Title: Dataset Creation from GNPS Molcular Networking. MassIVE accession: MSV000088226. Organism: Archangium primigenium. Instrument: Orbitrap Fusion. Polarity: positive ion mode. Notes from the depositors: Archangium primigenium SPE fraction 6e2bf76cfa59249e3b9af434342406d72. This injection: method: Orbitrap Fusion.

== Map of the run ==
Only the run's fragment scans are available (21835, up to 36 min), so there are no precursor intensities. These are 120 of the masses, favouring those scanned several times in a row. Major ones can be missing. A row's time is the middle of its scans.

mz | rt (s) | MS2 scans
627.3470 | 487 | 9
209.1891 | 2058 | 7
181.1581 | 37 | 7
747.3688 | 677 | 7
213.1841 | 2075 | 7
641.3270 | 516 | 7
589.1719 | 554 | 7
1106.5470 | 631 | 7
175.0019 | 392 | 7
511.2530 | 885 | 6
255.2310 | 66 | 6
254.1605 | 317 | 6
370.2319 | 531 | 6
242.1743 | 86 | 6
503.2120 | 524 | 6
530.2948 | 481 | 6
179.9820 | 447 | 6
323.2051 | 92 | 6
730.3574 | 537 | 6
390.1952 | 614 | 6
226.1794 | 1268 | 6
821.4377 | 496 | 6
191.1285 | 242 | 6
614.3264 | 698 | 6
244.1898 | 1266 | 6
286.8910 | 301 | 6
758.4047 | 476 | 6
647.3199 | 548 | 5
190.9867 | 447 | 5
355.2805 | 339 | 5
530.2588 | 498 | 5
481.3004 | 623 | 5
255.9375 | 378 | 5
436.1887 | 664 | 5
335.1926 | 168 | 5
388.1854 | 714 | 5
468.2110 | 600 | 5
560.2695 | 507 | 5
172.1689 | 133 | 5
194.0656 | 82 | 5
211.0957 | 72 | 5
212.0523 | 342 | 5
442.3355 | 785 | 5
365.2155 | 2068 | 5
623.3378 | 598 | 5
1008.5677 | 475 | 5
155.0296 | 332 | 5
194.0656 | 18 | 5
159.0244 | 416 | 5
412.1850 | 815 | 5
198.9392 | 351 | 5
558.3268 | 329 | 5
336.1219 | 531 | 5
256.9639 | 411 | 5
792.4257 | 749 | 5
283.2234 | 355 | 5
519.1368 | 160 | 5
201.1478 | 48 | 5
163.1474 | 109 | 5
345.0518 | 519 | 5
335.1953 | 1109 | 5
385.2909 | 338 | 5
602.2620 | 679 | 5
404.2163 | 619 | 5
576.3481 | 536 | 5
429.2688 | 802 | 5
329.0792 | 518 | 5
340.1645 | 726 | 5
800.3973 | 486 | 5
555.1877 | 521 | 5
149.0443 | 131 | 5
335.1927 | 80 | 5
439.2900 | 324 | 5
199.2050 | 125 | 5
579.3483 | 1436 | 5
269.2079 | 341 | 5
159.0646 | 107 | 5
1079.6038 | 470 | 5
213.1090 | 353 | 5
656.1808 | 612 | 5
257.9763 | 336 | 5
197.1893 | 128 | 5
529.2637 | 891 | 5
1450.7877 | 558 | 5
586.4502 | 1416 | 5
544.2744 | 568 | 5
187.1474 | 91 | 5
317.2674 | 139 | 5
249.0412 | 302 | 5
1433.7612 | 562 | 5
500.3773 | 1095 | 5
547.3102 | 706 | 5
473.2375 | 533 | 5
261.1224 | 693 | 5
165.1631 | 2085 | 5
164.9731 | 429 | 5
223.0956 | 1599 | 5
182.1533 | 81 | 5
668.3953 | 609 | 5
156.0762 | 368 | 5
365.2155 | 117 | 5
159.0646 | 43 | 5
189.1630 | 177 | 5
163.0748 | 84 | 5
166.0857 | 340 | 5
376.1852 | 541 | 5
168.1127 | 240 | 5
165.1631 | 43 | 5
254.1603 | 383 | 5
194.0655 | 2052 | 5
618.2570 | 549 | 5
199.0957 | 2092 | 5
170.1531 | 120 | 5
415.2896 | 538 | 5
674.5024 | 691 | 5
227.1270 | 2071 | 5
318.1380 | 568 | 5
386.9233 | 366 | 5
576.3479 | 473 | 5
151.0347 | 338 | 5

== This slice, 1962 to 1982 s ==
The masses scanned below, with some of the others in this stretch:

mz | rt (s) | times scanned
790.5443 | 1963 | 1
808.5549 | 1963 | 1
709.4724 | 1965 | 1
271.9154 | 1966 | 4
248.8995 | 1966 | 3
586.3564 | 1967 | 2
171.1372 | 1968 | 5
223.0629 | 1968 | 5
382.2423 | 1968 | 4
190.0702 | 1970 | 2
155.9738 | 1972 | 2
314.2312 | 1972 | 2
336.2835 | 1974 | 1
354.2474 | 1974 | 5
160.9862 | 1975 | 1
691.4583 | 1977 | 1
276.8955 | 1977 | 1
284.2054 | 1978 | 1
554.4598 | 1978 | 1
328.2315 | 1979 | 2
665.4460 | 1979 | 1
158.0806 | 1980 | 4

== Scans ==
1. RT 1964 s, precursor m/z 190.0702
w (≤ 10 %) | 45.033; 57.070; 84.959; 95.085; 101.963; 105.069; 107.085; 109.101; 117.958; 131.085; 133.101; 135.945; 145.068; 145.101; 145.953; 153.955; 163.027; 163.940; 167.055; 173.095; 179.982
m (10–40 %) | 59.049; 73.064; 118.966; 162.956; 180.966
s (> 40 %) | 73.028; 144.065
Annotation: Ion C7H12NO5+, likely [M+H]+ of C7H11NO5; structure open. Estimated probability 0.88.
Annotated peaks:
144.065 C6H10NO3+ (loss of CH2O2)
73.064 C4H9O+
73.028 C3H5O2+
59.049 C3H7O+
57.070 C4H9+

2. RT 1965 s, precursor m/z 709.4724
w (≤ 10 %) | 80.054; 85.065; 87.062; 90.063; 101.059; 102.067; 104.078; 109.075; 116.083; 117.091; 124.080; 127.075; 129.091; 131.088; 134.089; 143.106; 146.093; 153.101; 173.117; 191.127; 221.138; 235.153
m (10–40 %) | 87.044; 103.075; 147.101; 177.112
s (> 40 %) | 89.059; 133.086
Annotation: Ranked ion formulas (unconfirmed): C37H65N4O9+ 0.14. By mass alone: 173.117 C9H17O3+, 147.101 C7H15O3+, 133.086 C6H13O3+, 129.091 C7H13O2+, 103.075 C5H11O2+, 101.059 C5H9O2+, 89.059 C4H9O2+, 87.044 C4H7O2+, 85.065 C5H9O+.

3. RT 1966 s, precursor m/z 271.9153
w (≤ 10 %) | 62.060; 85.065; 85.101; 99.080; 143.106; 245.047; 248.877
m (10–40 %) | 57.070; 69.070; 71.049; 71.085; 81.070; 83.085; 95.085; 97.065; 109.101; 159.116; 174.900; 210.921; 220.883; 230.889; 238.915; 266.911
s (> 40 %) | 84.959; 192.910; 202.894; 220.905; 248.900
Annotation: By mass alone: 71.085 C5H11+, 71.049 C4H7O+, 69.070 C5H9+, 62.060 C2H8NO+, 57.070 C4H9+.

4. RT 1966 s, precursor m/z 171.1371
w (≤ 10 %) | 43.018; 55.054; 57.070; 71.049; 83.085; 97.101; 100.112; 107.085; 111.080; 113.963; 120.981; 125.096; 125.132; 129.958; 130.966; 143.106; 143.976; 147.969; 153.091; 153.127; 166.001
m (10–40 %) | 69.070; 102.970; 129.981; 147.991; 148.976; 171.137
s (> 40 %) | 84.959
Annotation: Ion C10H19O2+, likely [M+H]+ of C10H18O2; structure open. Much of the strong signal is not assigned to this ion.

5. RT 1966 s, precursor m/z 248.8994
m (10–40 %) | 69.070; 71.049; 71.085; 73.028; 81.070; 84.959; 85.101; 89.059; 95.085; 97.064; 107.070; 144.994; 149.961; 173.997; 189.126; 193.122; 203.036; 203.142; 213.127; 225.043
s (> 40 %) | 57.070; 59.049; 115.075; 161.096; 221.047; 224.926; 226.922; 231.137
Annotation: Unknown.

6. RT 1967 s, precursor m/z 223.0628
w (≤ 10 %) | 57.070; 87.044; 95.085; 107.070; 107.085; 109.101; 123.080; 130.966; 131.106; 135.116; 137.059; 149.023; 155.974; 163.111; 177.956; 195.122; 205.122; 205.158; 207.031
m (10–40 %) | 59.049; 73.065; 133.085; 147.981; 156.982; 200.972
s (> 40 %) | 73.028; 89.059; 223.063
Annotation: By mass alone: 133.085 C6H13O3+, 131.106 C7H15O2+, 89.059 C4H9O2+, 87.044 C4H7O2+, 73.065 C4H9O+, 73.028 C3H5O2+, 59.049 C3H7O+.

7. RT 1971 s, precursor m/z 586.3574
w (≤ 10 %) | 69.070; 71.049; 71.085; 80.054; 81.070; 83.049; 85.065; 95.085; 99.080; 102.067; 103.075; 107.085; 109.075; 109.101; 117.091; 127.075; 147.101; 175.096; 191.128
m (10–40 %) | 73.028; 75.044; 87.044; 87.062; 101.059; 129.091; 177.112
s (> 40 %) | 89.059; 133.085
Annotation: Ion formula probably C30H52NO10+. Estimated probability 0.64.
Annotated peaks:
191.128 C9H19O4+
177.112 C8H17O4+
175.096 C8H15O4+
147.101 C7H15O3+
133.085 C6H13O3+
129.091 C7H13O2+
127.075 C7H11O2+
117.091 C6H13O2+
109.101 C8H13+
107.085 C8H11+
103.075 C5H11O2+
101.059 C5H9O2+
99.080 C6H11O+
95.085 C7H11+
89.059 C4H9O2+
87.044 C4H7O2+
85.065 C5H9O+
83.049 C5H7O+
81.070 C6H9+
75.044 C3H7O2+
73.028 C3H5O2+
71.085 C5H11+
71.049 C4H7O+
69.070 C5H9+

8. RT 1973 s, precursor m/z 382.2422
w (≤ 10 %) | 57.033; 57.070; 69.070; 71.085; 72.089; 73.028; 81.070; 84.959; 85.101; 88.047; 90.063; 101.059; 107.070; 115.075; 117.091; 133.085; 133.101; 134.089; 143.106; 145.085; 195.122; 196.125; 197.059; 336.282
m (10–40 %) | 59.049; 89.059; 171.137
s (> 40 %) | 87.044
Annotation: Ranked ion formulas (unconfirmed): C17H36NO8+ 0.79. Top candidate: [M+NH4]+ of C17H32O8. Under C17H36NO8+: peaks explained: 171.137 C10H19O2+, 133.085 C6H13O3+, 117.091 C6H13O2+, 101.059 C5H9O2+, 89.059 C4H9O2+, 87.044 C4H7O2+, 73.028 C3H5O2+, 71.085 C5H11+, 59.049 C3H7O+, 57.070 C4H9+.

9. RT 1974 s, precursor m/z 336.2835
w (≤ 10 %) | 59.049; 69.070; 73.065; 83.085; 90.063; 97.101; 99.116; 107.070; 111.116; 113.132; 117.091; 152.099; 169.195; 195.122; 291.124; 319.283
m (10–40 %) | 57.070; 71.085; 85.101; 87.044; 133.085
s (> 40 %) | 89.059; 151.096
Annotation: By mass alone: 151.096 C6H15O4+, 133.085 C6H13O3+, 107.070 C4H11O3+, 89.059 C4H9O2+, 87.044 C4H7O2+, 85.101 C6H13+, 71.085 C5H11+, 59.049 C3H7O+, 57.070 C4H9+.

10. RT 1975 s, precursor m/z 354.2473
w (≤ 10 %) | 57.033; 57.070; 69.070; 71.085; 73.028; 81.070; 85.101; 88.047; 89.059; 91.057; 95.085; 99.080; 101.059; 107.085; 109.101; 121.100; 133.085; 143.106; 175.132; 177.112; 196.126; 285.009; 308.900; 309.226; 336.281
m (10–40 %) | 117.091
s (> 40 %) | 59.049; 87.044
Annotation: Ion C16H36NO7+, likely [M+NH4]+ of C16H32O7; structure open. Estimated probability 0.70.
Annotated peaks:
175.132 C9H19O3+
143.106 C8H15O2+
117.091 C6H13O2+
101.059 C5H9O2+
89.059 C4H9O2+
87.044 C4H7O2+
73.028 C3H5O2+
59.049 C3H7O+
57.070 C4H9+
57.033 C3H5O+

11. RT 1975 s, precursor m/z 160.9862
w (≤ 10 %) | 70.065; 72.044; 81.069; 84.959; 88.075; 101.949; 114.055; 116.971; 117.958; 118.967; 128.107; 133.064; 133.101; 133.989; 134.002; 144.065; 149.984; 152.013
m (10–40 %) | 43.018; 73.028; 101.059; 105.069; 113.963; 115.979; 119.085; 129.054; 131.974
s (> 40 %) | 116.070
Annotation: Unassigned.

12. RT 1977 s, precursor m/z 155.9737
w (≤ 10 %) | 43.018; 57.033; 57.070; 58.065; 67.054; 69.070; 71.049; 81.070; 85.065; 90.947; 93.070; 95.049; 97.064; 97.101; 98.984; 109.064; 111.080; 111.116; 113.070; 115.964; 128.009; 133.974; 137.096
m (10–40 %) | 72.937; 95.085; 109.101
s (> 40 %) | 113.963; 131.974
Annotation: Probably not a sample metabolite as such: iron adduct ion, FeC4H6NO2+. Estimated probability 0.97.

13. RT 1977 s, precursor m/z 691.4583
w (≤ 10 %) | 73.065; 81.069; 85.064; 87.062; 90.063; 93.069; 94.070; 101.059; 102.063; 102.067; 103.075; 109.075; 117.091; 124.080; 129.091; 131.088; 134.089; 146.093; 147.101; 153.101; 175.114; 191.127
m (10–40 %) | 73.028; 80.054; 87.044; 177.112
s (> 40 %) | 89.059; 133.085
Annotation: Ranked ion formulas (unconfirmed): C36H67O12+ 0.15. By mass alone: 147.101 C7H15O3+, 133.085 C6H13O3+, 129.091 C7H13O2+, 103.075 C5H11O2+, 101.059 C5H9O2+, 89.059 C4H9O2+, 87.044 C4H7O2+, 85.064 C5H9O+, 73.065 C4H9O+, 73.028 C3H5O2+.

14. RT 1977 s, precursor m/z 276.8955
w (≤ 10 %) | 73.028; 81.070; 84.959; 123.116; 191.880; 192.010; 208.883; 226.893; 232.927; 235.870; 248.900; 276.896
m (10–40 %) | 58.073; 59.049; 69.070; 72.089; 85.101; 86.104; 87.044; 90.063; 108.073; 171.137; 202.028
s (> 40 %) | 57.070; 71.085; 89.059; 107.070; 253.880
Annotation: By mass alone: 73.028 C3H5O2+, 71.085 C5H11+, 69.070 C5H9+, 59.049 C3H7O+, 57.070 C4H9+.

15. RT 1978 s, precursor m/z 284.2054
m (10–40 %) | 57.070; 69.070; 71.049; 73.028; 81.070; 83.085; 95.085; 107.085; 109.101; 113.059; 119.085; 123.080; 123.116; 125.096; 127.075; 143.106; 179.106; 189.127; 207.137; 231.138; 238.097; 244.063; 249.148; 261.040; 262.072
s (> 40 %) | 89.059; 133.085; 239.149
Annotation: Neutral losses: C2H7N to 239.149. By mass alone: 125.096 C8H13O+, 123.116 C9H15+, 123.080 C8H11O+, 109.101 C8H13+, 107.085 C8H11+, 95.085 C7H11+, 83.085 C6H11+, 81.070 C6H9+, 73.028 C3H5O2+, 71.049 C4H7O+, 69.070 C5H9+, 57.070 C4H9+.

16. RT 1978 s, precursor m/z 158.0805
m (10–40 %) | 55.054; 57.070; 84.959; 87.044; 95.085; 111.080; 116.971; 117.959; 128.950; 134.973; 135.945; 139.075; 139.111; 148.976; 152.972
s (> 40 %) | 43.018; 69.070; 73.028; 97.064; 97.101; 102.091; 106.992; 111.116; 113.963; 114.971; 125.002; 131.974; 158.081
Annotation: Ion formula probably C7H12NO3+. The call may need more than this one scan.

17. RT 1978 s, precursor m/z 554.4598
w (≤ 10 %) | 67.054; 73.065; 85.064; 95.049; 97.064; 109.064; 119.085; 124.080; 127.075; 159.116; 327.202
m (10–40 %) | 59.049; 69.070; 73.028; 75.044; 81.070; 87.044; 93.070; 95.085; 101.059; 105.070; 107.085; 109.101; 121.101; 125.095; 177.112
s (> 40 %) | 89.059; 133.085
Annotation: By mass alone: 159.116 C12H15+, 133.085 C6H13O3+, 127.075 C7H11O2+, 125.095 C8H13O+, 121.101 C9H13+, 119.085 C9H11+, 109.101 C8H13+, 109.064 C7H9O+, 107.085 C8H11+, 105.070 C8H9+, 101.059 C5H9O2+, 97.064 C6H9O+, 95.085 C7H11+, 95.049 C6H7O+, 93.070 C7H9+, 89.059 C4H9O2+, 87.044 C4H7O2+, 85.064 C5H9O+, 81.070 C6H9+, 75.044 C3H7O2+, 73.065 C4H9O+, 73.028 C3H5O2+, 69.070 C5H9+, 67.054 C5H7+, 59.049 C3H7O+.

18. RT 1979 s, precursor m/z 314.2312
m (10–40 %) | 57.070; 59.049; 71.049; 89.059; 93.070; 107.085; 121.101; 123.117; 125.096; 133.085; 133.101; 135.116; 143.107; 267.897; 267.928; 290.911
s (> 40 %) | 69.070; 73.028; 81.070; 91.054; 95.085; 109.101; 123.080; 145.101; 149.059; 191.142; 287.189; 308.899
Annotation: Ion formula C17H32NO4+; adduct and structure open. Estimated probability 0.91.
Annotated peaks:
149.059 C9H9O2+
145.101 C11H13+
143.107 C8H15O2+
135.116 C10H15+
133.101 C10H13+
125.096 C8H13O+
123.117 C9H15+
123.080 C8H11O+
121.101 C9H13+
109.101 C8H13+
107.085 C8H11+
95.085 C7H11+
93.070 C7H9+
91.054 C7H7+
81.070 C6H9+
73.028 C3H5O2+
71.049 C4H7O+
69.070 C5H9+
59.049 C3H7O+
57.070 C4H9+

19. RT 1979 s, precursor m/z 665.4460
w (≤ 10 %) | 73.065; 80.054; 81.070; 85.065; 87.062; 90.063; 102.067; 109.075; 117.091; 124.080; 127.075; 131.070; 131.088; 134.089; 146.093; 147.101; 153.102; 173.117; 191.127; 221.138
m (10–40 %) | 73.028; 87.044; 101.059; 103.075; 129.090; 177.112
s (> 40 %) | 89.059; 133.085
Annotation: Ranked ion formulas (unconfirmed): C34H65O12+ 0.09. By mass alone: 173.117 C9H17O3+, 147.101 C7H15O3+, 133.085 C6H13O3+, 129.090 C7H13O2+, 117.091 C6H13O2+, 103.075 C5H11O2+, 101.059 C5H9O2+, 89.059 C4H9O2+, 87.044 C4H7O2+, 85.065 C5H9O+, 73.065 C4H9O+, 73.028 C3H5O2+.

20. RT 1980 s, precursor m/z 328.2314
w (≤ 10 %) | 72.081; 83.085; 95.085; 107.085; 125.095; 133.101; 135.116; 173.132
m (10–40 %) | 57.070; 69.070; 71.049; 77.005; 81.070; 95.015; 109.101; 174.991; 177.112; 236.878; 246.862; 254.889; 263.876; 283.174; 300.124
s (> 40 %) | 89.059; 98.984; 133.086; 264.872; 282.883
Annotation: Ion formula probably C14H34NO7+. Much of the strong signal is not assigned to this ion.

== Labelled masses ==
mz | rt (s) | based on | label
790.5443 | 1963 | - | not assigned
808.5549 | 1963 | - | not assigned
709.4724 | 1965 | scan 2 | not assigned
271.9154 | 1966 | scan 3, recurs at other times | not assigned (perhaps background, or a peak's tail)
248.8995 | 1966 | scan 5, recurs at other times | not assigned (perhaps background, or a peak's tail)
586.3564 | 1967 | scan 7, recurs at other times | tentatively C30H52NO10+ (perhaps background, or a peak's tail)
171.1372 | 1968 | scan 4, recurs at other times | probably C10H18O2 [M+H]+ (the spectrum may be mixed) (perhaps background, or a peak's tail)
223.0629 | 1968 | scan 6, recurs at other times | not assigned (perhaps background, or a peak's tail)
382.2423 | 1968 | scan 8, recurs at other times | not assigned (perhaps background, or a peak's tail)
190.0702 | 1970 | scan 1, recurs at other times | probably C7H11NO5 [M+H]+ (perhaps background, or a peak's tail)
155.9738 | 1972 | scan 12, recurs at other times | probably an iron adduct ion (perhaps background, or a peak's tail)
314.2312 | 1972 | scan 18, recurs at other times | C17H32NO4+ (perhaps background, or a peak's tail)
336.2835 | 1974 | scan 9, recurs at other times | not assigned (perhaps background, or a peak's tail)
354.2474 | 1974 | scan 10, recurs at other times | probably C16H32O7 [M+NH4]+ (perhaps background, or a peak's tail)
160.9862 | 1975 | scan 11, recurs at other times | not assigned (perhaps background, or a peak's tail)
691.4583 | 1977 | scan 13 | not assigned
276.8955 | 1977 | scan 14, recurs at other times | not assigned (perhaps background, or a peak's tail)
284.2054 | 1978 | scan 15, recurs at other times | not assigned (perhaps background, or a peak's tail)
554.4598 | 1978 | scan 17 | not assigned
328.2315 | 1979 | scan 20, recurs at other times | tentatively C14H34NO7+ (the spectrum may be mixed) (perhaps background, or a peak's tail)
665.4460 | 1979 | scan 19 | not assigned
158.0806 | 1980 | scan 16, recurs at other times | tentatively C7H12NO3+ (perhaps background, or a peak's tail)